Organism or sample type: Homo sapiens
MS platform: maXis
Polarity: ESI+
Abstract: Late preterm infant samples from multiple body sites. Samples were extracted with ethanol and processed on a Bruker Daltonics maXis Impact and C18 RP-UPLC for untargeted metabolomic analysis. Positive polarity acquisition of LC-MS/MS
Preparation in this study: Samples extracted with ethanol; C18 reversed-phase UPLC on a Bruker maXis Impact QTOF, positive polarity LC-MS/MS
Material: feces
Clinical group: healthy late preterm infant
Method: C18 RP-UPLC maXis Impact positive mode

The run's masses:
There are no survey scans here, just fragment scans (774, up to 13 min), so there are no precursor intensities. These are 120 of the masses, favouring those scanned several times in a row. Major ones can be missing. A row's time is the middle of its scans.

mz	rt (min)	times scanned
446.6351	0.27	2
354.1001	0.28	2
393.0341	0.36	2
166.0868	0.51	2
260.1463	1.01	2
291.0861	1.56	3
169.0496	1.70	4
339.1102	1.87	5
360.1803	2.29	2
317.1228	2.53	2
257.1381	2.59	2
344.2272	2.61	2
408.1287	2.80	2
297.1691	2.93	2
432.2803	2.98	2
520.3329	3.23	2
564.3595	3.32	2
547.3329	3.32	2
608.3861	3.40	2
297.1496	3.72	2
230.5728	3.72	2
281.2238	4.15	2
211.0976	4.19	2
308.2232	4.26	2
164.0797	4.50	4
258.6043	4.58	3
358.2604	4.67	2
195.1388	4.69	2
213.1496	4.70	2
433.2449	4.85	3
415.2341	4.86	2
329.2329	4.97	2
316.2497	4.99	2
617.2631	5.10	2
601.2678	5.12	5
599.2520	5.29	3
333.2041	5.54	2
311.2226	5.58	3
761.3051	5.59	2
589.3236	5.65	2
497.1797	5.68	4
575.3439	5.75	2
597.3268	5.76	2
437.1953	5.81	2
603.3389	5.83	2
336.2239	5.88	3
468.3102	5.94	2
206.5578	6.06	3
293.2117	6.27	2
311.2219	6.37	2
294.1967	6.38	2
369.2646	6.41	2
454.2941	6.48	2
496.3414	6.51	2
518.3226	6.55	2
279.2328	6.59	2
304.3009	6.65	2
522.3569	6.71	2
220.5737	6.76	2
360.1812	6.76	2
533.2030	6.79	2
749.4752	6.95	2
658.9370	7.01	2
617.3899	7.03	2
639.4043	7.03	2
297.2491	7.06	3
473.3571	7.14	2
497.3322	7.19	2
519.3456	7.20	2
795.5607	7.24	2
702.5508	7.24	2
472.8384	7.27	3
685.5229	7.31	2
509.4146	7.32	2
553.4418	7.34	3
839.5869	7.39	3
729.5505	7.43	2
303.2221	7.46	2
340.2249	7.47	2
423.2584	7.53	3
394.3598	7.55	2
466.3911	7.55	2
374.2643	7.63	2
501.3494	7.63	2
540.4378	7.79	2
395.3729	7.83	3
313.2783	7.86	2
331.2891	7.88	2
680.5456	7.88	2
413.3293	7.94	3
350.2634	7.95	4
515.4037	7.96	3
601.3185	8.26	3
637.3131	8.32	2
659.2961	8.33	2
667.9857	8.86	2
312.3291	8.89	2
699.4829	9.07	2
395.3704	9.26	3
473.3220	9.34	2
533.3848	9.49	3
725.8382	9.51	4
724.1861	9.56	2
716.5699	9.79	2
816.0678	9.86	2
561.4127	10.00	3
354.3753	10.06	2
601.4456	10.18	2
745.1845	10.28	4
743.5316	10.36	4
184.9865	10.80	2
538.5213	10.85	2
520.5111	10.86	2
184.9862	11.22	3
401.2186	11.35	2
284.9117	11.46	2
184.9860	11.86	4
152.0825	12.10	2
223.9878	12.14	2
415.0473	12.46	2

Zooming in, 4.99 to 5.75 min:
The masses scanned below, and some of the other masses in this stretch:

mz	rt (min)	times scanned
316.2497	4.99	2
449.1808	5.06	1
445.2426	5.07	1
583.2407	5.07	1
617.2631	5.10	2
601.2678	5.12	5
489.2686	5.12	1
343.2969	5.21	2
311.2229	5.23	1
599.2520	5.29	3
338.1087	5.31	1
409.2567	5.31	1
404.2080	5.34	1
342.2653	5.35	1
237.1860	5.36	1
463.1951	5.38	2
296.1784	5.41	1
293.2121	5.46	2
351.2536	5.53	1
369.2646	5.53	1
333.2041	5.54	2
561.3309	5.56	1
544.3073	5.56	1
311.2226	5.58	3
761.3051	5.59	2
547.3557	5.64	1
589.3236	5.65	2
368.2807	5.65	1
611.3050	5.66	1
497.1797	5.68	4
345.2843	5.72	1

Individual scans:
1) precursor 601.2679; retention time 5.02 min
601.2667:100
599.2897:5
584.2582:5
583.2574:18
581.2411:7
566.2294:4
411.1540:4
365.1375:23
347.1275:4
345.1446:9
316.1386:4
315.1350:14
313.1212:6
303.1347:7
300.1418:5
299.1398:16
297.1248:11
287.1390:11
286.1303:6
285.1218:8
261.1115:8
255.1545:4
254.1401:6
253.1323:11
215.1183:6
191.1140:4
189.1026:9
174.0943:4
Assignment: Tentative composition C33H37N4O7+. Confidence 0.72.
Peak formulas, by exact mass:
- m/z 601.2667 precursor
- m/z 583.2574 C33H35N4O6+
- m/z 566.2294 C33H32N3O6+
- m/z 411.1540 C22H23N2O6+
- m/z 315.1350 C17H19N2O4+
- m/z 303.1347 C16H19N2O4+
- m/z 299.1398 C17H19N2O3+
- m/z 297.1248 C17H17N2O3+
- m/z 286.1303 C13H20NO6+
- m/z 255.1545 C9H23N2O6+
- m/z 254.1401 C13H20NO4+
- m/z 215.1183 C13H15N2O+
- m/z 191.1140 C6H15N4O3+
- m/z 189.1026 C11H13N2O+

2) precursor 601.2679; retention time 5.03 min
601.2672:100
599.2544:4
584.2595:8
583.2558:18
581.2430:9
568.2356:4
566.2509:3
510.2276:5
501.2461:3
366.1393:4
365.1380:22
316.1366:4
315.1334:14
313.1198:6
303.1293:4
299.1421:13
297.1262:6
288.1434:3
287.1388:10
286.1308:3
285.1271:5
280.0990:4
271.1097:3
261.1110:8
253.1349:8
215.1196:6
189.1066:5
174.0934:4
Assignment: Tentative composition C33H37N4O7+. Confidence 0.72.
Peak formulas, by exact mass:
- m/z 601.2672 precursor
- m/z 583.2558 C33H35N4O6+
- m/z 501.2461 C30H33N2O5+
- m/z 313.1198 C17H17N2O4+
- m/z 303.1293 C11H19N4O6+
- m/z 286.1308 C13H20NO6+
- m/z 280.0990 C17H14NO3+
- m/z 271.1097 C15H15N2O3+
- m/z 253.1349 C16H17N2O+
- m/z 215.1196 C13H15N2O+
- m/z 174.0934 C11H12NO+

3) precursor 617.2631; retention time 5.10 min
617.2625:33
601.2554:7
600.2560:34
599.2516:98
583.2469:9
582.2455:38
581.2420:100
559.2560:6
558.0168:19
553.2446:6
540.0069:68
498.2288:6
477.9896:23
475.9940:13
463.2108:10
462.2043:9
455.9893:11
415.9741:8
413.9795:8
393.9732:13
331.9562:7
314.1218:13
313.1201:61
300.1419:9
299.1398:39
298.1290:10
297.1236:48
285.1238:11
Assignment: Tentative composition C33H37N4O8+. Confidence 0.65.
Peak formulas, by exact mass:
- m/z 617.2625 precursor
- m/z 599.2516 C33H35N4O7+
- m/z 581.2420 C33H33N4O6+
- m/z 559.2560 C31H35N4O6+
- m/z 553.2446 C32H33N4O5+
- m/z 313.1201 C17H17N2O4+
- m/z 299.1398 C17H19N2O3+
- m/z 285.1238 C16H17N2O3+

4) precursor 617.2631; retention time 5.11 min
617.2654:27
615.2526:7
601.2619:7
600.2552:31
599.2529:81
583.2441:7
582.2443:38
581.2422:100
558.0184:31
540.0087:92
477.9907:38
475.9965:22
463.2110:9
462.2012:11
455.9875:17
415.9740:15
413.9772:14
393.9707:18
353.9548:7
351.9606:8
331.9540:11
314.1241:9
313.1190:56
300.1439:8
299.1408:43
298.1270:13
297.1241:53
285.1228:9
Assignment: Tentative composition C33H37N4O8+. Confidence 0.65.
Peak formulas, by exact mass:
- m/z 617.2654 precursor
- m/z 599.2529 C33H35N4O7+
- m/z 581.2422 C33H33N4O6+
- m/z 299.1408 C17H19N2O3+
- m/z 297.1241 C17H17N2O3+

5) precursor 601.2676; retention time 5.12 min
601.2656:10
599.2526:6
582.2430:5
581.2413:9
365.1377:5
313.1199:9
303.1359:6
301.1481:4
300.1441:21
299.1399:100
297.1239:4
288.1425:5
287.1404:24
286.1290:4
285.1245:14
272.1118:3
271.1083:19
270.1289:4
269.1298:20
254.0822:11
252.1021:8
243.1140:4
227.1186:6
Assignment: Tentative composition C33H37N4O7+. Confidence 0.77. Likely class: Tetrapyrroles and derivatives.
Peak formulas, by exact mass:
- m/z 601.2656 precursor
- m/z 313.1199 C17H17N2O4+
- m/z 303.1359 C16H19N2O4+
- m/z 299.1399 C17H19N2O3+
- m/z 287.1404 C16H19N2O3+
- m/z 285.1245 C16H17N2O3+
- m/z 271.1083 C15H15N2O3+
- m/z 269.1298 C16H17N2O2+
- m/z 254.0822 C15H12NO3+
- m/z 252.1021 C16H14NO2+
- m/z 243.1140 C14H15N2O2+
- m/z 227.1186 C14H15N2O+
Candidates for C33H36N4O7 [M+H]+, with the chance of each:
- C=CC1=C(C)C(=Cc2[nH]c(Cc3[nH]c(C=C4NC(=O)C(C)=C4C=C)c(C)c3CCC(=O)O)c(CCC(=O)O)c2C)[NH+]([O-])C1=O 0.10
- C=CC1=C(C)C(=Cc2[nH]c(Cc3[nH]c(C=C4NC(=O)C(C)=C4C4CO4)c(C)c3CCC(=O)O)c(CCC(=O)O)c2C)NC1=O (in silico) 0.07
- C=CC1=C(C)C(=O)NC1=Cc1[nH]c(Cc2[nH]c(C=C3NC(=O)C(C4CO4)=C3C)c(C)c2CCC(=O)O)c(CCC(=O)O)c1C (in silico) 0.03
- other 0.80

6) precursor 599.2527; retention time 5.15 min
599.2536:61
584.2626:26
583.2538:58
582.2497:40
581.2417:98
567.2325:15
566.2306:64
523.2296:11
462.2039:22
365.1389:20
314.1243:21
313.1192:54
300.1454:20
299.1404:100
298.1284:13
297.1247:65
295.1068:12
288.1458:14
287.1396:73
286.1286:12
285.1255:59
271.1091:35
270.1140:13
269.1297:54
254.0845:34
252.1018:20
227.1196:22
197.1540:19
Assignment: C33H35N4O7+; most likely C33H34N4O7 as [M+H]+. No structure assigned. Confidence 0.77. Likely class: Tetrapyrroles and derivatives.
Peak formulas, by exact mass:
- m/z 599.2536 precursor
- m/z 581.2417 C33H33N4O6+
- m/z 523.2296 C32H31N2O5+
- m/z 313.1192 C17H17N2O4+
- m/z 299.1404 C17H19N2O3+
- m/z 297.1247 C17H17N2O3+
- m/z 287.1396 C16H19N2O3+
- m/z 285.1255 C16H17N2O3+
- m/z 271.1091 C15H15N2O3+
- m/z 270.1140 C16H16NO3+
- m/z 269.1297 C16H17N2O2+
- m/z 227.1196 C14H15N2O+
- m/z 197.1540 C12H21O2+
Candidates for C33H34N4O7 [M+H]+, with the chance of each:
- C=CC1=C(C)C(=Cc2[nH]c(C(=O)c3[nH]c(C=C4NC(=O)C(C)=C4C=C)c(C)c3CCC(=O)O)c(CCC(=O)O)c2C)NC1=O 0.25
- other 0.75

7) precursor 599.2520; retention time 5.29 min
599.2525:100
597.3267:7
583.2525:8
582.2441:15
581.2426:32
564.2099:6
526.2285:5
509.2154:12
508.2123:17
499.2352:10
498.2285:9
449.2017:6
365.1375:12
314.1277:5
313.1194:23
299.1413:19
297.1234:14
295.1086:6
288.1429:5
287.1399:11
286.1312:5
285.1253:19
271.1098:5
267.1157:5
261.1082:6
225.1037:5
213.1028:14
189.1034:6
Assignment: Tentative composition C33H35N4O7+. Confidence 0.79.
Peak formulas, by exact mass:
- m/z 599.2525 precursor
- m/z 581.2426 C33H33N4O6+
- m/z 564.2099 C33H30N3O6+
- m/z 526.2285 C32H32NO6+
- m/z 509.2154 C30H29N4O4+
- m/z 499.2352 C29H31N4O4+
- m/z 313.1194 C17H17N2O4+
- m/z 295.1086 C17H15N2O3+
- m/z 287.1399 C16H19N2O3+
- m/z 285.1253 C16H17N2O3+
- m/z 271.1098 C15H15N2O3+
- m/z 261.1082 C10H17N2O6+
- m/z 225.1037 C14H13N2O+
- m/z 213.1028 C13H13N2O+
- m/z 189.1034 C11H13N2O+

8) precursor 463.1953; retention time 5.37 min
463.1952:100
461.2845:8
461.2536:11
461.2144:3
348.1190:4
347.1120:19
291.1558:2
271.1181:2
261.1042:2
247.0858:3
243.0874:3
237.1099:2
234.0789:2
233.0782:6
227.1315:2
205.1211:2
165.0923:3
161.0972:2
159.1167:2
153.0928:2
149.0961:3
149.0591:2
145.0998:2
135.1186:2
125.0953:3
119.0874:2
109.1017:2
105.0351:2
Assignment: C22H32NaO9+; most likely C22H32O9 as [M+Na]+. No structure assigned. A better scan would help confirm this. Confidence 0.82.
Peak formulas, by exact mass:
- m/z 463.1952 precursor
- m/z 347.1120 C16H20NaO7+
- m/z 291.1558 C15H24NaO4+
- m/z 237.1099 C11H18NaO4+
- m/z 233.0782 C11H14NaO4+
- m/z 165.0923 C10H13O2+
- m/z 161.0972 C11H13O+
- m/z 153.0928 C9H13O2+
- m/z 149.0961 C10H13O+
- m/z 135.1186 C10H15+
- m/z 119.0874 C9H11+
- m/z 109.1017 C8H13+
- m/z 105.0351 C7H5O+

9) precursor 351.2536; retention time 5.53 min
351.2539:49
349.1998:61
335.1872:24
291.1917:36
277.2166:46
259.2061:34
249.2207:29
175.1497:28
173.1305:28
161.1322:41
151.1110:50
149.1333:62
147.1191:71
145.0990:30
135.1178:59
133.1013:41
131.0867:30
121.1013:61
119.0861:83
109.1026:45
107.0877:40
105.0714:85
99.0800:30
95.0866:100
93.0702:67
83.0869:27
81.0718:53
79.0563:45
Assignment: C21H35O4+; most likely C21H34O4 as [M+H]+. No structure assigned. A better scan would help confirm this. Confidence 0.89.
Peak formulas, by exact mass:
- m/z 351.2539 precursor
- m/z 277.2166 C18H29O2+
- m/z 259.2061 C18H27O+
- m/z 249.2207 C17H29O+
- m/z 175.1497 C13H19+
- m/z 161.1322 C12H17+
- m/z 151.1110 C10H15O+
- m/z 149.1333 C11H17+
- m/z 147.1191 C11H15+
- m/z 135.1178 C10H15+
- m/z 133.1013 C10H13+
- m/z 131.0867 C10H11+
- m/z 121.1013 C9H13+
- m/z 119.0861 C9H11+
- m/z 109.1026 C8H13+
- m/z 107.0877 C8H11+
- m/z 105.0714 C8H9+
- m/z 99.0800 C6H11O+
- m/z 95.0866 C7H11+
- m/z 93.0702 C7H9+
- m/z 83.0869 C6H11+
- m/z 81.0718 C6H9+
- m/z 79.0563 C6H7+
Candidates for C21H34O4 [M+H]+, with the chance of each:
- Tetrahydrocorticosterone, CC12CC(O)C3C(CCC4CC(O)CCC43C)C1CCC2C(=O)CO 0.12
- other 0.88

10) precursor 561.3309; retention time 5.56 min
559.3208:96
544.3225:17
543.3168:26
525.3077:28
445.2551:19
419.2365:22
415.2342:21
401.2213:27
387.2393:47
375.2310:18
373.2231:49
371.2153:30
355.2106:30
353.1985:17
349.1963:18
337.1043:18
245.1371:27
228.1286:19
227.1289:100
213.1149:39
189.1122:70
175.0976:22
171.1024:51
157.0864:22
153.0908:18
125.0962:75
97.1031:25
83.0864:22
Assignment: Tentative composition C28H49O11+.
Peak formulas, by exact mass:
- m/z 543.3168 C28H47O10+
- m/z 525.3077 C28H45O9+
- m/z 415.2342 C21H35O8+
- m/z 401.2213 C20H33O8+
- m/z 387.2393 C20H35O7+
- m/z 373.2231 C19H33O7+
- m/z 355.2106 C19H31O6+
- m/z 353.1985 C19H29O6+
- m/z 245.1371 C12H21O5+
- m/z 227.1289 C12H19O4+
- m/z 213.1149 C11H17O4+
- m/z 189.1122 C9H17O4+
- m/z 175.0976 C8H15O4+
- m/z 171.1024 C9H15O3+
- m/z 157.0864 C8H13O3+
- m/z 153.0908 C9H13O2+
- m/z 125.0962 C8H13O+
- m/z 97.1031 C7H13+
- m/z 83.0864 C6H11+

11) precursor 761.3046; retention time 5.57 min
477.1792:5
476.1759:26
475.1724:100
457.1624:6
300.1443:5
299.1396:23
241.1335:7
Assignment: C39H45N4O12+; most likely C39H44N4O12 as [M+H]+. No structure assigned. Confidence 0.89. Likely class: Tetrapyrroles and derivatives.
Peak formulas, by exact mass:
- m/z 241.1335 C15H17N2O+
Candidates for C39H44N4O12 [M+H]+, with the chance of each:
- Bilirubin glucuronide, C=CC1=C(C)C(=Cc2[nH]c(Cc3[nH]c(C=C4NC(=O)C(C)=C4C=C)c(C)c3CCC(=O)O)c(CCC(=O)OC3OC(C(=O)O)C(O)C(O)C3O)c2C)NC1=O 0.22
- mono(glucosyluronic acid)bilirubin, C=CC1=C(C)C(=Cc2[nH]c(Cc3[nH]c(C=C4NC(=O)C(C)=C4C=C)c(C)c3CCC(=O)OC3OC(C(=O)O)C(O)C(O)C3O)c(CCC(=O)O)c2C)NC1=O 0.13
- C=CC1=C(C)C(=Cc2[nH]c(Cc3[nH]c(C=C4NC(=O)C(C)=C4C=C)c(C)c3CCC(=O)O)c(CCC(=O)OC3C(O)OC(C(=O)O)C(O)C3O)c2C)NC1=O 0.12
- C=CC1=C(C)C(=Cc2[nH]c(Cc3[nH]c(C=C4NC(=O)C(C)=C4C=C)c(C)c3CCC(=O)OC3C(O)C(O)OC(C(=O)O)C3O)c(CCC(=O)O)c2C)NC1=O 0.04
- C=CC1=C(C)C(=Cc2[nH]c(Cc3[nH]c(C=C4NC(=O)C(C)=C4C=C)c(C)c3CCC(=O)O)c(CCC(=O)OC3C(O)C(O)OC(C(=O)O)C3O)c2C)NC1=O 0.03
- other 0.46

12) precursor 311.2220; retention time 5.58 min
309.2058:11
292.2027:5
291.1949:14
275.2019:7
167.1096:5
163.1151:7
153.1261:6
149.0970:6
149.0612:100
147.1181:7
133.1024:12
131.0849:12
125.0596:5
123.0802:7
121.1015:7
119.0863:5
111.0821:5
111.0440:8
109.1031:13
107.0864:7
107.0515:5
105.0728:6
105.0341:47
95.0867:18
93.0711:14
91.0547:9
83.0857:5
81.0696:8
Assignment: Tentative composition C18H31O4+. Confidence 0.82.
Peak formulas, by exact mass:
- m/z 275.2019 C18H27O2+
- m/z 149.0970 C10H13O+
- m/z 149.0612 C9H9O2+
- m/z 147.1181 C11H15+
- m/z 133.1024 C10H13+
- m/z 131.0849 C10H11+
- m/z 125.0596 C7H9O2+
- m/z 123.0802 C8H11O+
- m/z 121.1015 C9H13+
- m/z 119.0863 C9H11+
- m/z 111.0821 C7H11O+
- m/z 111.0440 C6H7O2+
- m/z 109.1031 C8H13+
- m/z 107.0864 C8H11+
- m/z 105.0341 C7H5O+
- m/z 95.0867 C7H11+
- m/z 93.0711 C7H9+
- m/z 91.0547 C7H7+
- m/z 83.0857 C6H11+
- m/z 81.0696 C6H9+

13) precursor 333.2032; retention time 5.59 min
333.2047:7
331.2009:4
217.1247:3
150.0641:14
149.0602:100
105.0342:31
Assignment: Tentative composition C20H29O4+. A better scan would help confirm this. Confidence 0.75.
Peak formulas, by exact mass:
- m/z 149.0602 C9H9O2+
- m/z 105.0342 C7H5O+

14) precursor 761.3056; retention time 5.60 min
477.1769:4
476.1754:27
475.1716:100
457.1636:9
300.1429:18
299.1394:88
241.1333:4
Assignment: Tentative composition C39H45N4O12+. Confidence 0.69.
Peak formulas, by exact mass:
- m/z 241.1333 C15H17N2O+

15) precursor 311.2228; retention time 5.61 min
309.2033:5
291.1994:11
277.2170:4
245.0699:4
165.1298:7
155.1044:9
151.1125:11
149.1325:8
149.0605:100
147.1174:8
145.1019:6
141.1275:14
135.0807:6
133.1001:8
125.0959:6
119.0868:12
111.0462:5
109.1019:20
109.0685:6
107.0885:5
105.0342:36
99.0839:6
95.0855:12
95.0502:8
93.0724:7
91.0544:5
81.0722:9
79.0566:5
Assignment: Tentative composition C18H31O4+. Confidence 0.82.
Peak formulas, by exact mass:
- m/z 165.1298 C11H17O+
- m/z 151.1125 C10H15O+
- m/z 149.1325 C11H17+
- m/z 149.0605 C9H9O2+
- m/z 147.1174 C11H15+
- m/z 145.1019 C11H13+
- m/z 141.1275 C9H17O+
- m/z 135.0807 C9H11O+
- m/z 133.1001 C10H13+
- m/z 125.0959 C8H13O+
- m/z 119.0868 C9H11+
- m/z 111.0462 C6H7O2+
- m/z 109.1019 C8H13+
- m/z 105.0342 C7H5O+
- m/z 95.0855 C7H11+
- m/z 95.0502 C6H7O+
- m/z 91.0544 C7H7+

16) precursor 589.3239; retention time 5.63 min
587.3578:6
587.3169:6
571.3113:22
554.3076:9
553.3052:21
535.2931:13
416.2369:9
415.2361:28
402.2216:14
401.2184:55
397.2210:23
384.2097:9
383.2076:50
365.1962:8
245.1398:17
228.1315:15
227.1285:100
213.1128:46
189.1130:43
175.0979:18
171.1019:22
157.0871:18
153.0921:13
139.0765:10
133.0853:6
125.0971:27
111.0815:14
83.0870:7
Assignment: Tentative composition C29H49O12+.
Peak formulas, by exact mass:
- m/z 571.3113 C29H47O11+
- m/z 553.3052 C29H45O10+
- m/z 535.2931 C29H43O9+
- m/z 415.2361 C21H35O8+
- m/z 401.2184 C20H33O8+
- m/z 397.2210 C21H33O7+
- m/z 383.2076 C20H31O7+
- m/z 365.1962 C20H29O6+
- m/z 245.1398 C12H21O5+
- m/z 227.1285 C12H19O4+
- m/z 213.1128 C11H17O4+
- m/z 189.1130 C9H17O4+
- m/z 175.0979 C8H15O4+
- m/z 171.1019 C9H15O3+
- m/z 157.0871 C8H13O3+
- m/z 153.0921 C9H13O2+
- m/z 139.0765 C8H11O2+
- m/z 133.0853 C6H13O3+
- m/z 125.0971 C8H13O+
- m/z 111.0815 C7H11O+
- m/z 83.0870 C6H11+

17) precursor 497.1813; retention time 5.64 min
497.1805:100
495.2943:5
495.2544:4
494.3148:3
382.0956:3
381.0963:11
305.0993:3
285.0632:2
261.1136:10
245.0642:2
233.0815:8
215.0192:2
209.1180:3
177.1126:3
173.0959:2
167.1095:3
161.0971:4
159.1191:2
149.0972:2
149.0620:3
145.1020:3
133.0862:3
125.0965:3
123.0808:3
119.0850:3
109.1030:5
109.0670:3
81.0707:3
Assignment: Tentative composition C25H30NaO9+. A better scan would help confirm this. Confidence 0.77.
Peak formulas, by exact mass:
- m/z 497.1805 precursor
- m/z 381.0963 C19H18NaO7+
- m/z 305.0993 C14H18NaO6+
- m/z 285.0632 C12H13O8+
- m/z 177.1126 C8H17O4+
- m/z 161.0971 C11H13O+
- m/z 159.1191 C12H15+
- m/z 149.0972 C10H13O+
- m/z 149.0620 C9H9O2+
- m/z 145.1020 C11H13+
- m/z 133.0862 C6H13O3+
- m/z 125.0965 C8H13O+
- m/z 123.0808 C8H11O+
- m/z 109.1030 C8H13+
- m/z 109.0670 C7H9O+
- m/z 81.0707 C6H9+

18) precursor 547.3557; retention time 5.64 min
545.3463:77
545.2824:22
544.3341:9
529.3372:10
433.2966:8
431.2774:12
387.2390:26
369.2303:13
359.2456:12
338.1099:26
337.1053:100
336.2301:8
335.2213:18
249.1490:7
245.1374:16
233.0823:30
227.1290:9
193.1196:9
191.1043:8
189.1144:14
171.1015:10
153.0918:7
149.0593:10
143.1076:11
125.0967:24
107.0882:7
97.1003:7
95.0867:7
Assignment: Tentative composition C28H51O10+. A better scan would help confirm this.

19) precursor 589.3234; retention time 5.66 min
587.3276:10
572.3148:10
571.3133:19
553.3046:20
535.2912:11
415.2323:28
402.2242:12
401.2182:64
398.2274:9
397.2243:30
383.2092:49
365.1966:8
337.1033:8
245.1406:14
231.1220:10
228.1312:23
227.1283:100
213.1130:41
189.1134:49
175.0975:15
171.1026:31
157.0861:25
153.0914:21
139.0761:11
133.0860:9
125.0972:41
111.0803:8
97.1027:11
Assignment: Tentative composition C29H49O12+.
Peak formulas, by exact mass:
- m/z 571.3133 C29H47O11+
- m/z 553.3046 C29H45O10+
- m/z 535.2912 C29H43O9+
- m/z 415.2323 C21H35O8+
- m/z 401.2182 C20H33O8+
- m/z 397.2243 C21H33O7+
- m/z 383.2092 C20H31O7+
- m/z 365.1966 C20H29O6+
- m/z 245.1406 C12H21O5+
- m/z 231.1220 C11H19O5+
- m/z 227.1283 C12H19O4+
- m/z 213.1130 C11H17O4+
- m/z 189.1134 C9H17O4+
- m/z 175.0975 C8H15O4+
- m/z 171.1026 C9H15O3+
- m/z 157.0861 C8H13O3+
- m/z 153.0914 C9H13O2+
- m/z 139.0761 C8H11O2+
- m/z 133.0860 C6H13O3+
- m/z 125.0972 C8H13O+
- m/z 111.0803 C7H11O+
- m/z 97.1027 C7H13+

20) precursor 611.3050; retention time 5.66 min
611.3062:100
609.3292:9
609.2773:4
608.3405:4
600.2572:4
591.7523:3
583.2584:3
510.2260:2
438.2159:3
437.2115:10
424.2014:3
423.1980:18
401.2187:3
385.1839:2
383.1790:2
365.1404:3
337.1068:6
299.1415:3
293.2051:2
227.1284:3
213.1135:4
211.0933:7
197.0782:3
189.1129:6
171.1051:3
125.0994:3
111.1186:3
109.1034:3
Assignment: Tentative composition C29H48NaO12+.
Peak formulas, by exact mass:
- m/z 611.3062 precursor
- m/z 423.1980 C20H32NaO8+
- m/z 365.1404 C13H26NaO10+
- m/z 213.1135 C11H17O4+
- m/z 211.0933 C9H16NaO4+
- m/z 197.0782 C8H14NaO4+
- m/z 189.1129 C9H17O4+
- m/z 111.1186 C8H15+
- m/z 109.1034 C8H13+

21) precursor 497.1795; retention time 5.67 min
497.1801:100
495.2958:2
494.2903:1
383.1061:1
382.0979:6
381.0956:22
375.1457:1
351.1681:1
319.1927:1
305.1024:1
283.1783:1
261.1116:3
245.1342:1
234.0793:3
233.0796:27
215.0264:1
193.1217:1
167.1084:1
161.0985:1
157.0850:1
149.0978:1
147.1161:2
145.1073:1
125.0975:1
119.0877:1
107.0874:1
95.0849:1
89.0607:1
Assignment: C25H30NaO9+; most likely C25H30O9 as [M+Na]+. No structure assigned. Confidence 0.89. Likely class: Benzene and substituted derivatives.
Peak formulas, by exact mass:
- m/z 497.1801 precursor
- m/z 381.0956 C19H18NaO7+
- m/z 161.0985 C11H13O+
- m/z 125.0975 C8H13O+
- m/z 119.0877 C9H11+
- m/z 107.0874 C8H11+

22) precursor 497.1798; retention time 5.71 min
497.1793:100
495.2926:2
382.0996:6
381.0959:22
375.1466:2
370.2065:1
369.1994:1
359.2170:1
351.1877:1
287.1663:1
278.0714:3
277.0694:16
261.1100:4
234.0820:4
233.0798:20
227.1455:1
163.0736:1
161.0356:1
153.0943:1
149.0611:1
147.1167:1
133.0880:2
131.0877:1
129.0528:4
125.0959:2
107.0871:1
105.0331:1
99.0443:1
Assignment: C25H30NaO9+; most likely C25H30O9 as [M+Na]+. No structure assigned. Confidence 0.88. Likely class: Benzene and substituted derivatives.
Peak formulas, by exact mass:
- m/z 497.1793 precursor
- m/z 381.0959 C19H18NaO7+
- m/z 287.1663 C18H23O3+
- m/z 261.1100 C13H18NaO4+
- m/z 227.1455 C16H19O+
- m/z 163.0736 C8H12NaO2+
- m/z 149.0611 C9H9O2+
- m/z 133.0880 C6H13O3+
- m/z 131.0877 C10H11+
- m/z 129.0528 C4H10NaO3+
- m/z 107.0871 C8H11+
- m/z 99.0443 C5H7O2+

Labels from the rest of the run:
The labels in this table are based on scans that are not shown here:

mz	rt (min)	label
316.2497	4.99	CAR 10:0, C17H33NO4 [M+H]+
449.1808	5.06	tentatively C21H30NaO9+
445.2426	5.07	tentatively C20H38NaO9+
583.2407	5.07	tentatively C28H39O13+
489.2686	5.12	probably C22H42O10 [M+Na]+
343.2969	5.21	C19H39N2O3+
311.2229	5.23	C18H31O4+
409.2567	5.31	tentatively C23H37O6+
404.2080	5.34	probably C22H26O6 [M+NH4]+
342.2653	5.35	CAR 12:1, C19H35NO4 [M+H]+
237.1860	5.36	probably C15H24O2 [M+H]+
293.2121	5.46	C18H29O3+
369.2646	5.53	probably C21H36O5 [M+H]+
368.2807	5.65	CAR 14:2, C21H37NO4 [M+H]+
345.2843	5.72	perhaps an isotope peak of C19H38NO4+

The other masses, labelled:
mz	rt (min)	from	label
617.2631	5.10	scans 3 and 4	tentatively C33H37N4O8+
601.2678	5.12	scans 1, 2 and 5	tentatively C33H37N4O7+
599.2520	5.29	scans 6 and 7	probably C33H34N4O7 [M+H]+
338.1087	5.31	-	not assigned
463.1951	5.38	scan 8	probably C22H32O9 [M+Na]+
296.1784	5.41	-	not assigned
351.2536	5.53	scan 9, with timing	probably [M+H-H2O]+ of the molecule that gives 369.2646 (C21H36O5)
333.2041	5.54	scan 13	tentatively C20H29O4+
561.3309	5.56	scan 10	tentatively C28H49O11+
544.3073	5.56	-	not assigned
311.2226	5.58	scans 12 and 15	tentatively C18H31O4+
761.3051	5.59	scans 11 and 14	probably C39H44N4O12 [M+H]+
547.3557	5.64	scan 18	tentatively C28H51O10+
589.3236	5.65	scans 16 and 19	tentatively C29H49O12+
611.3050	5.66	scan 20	tentatively C29H48NaO12+
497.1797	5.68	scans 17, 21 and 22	probably C25H30O9 [M+Na]+

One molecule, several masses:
- At 5.53 min, 2 masses probably come from one molecule, C21H36O5: 369.2646 [M+H]+ and 351.2536 [M+H-H2O]+.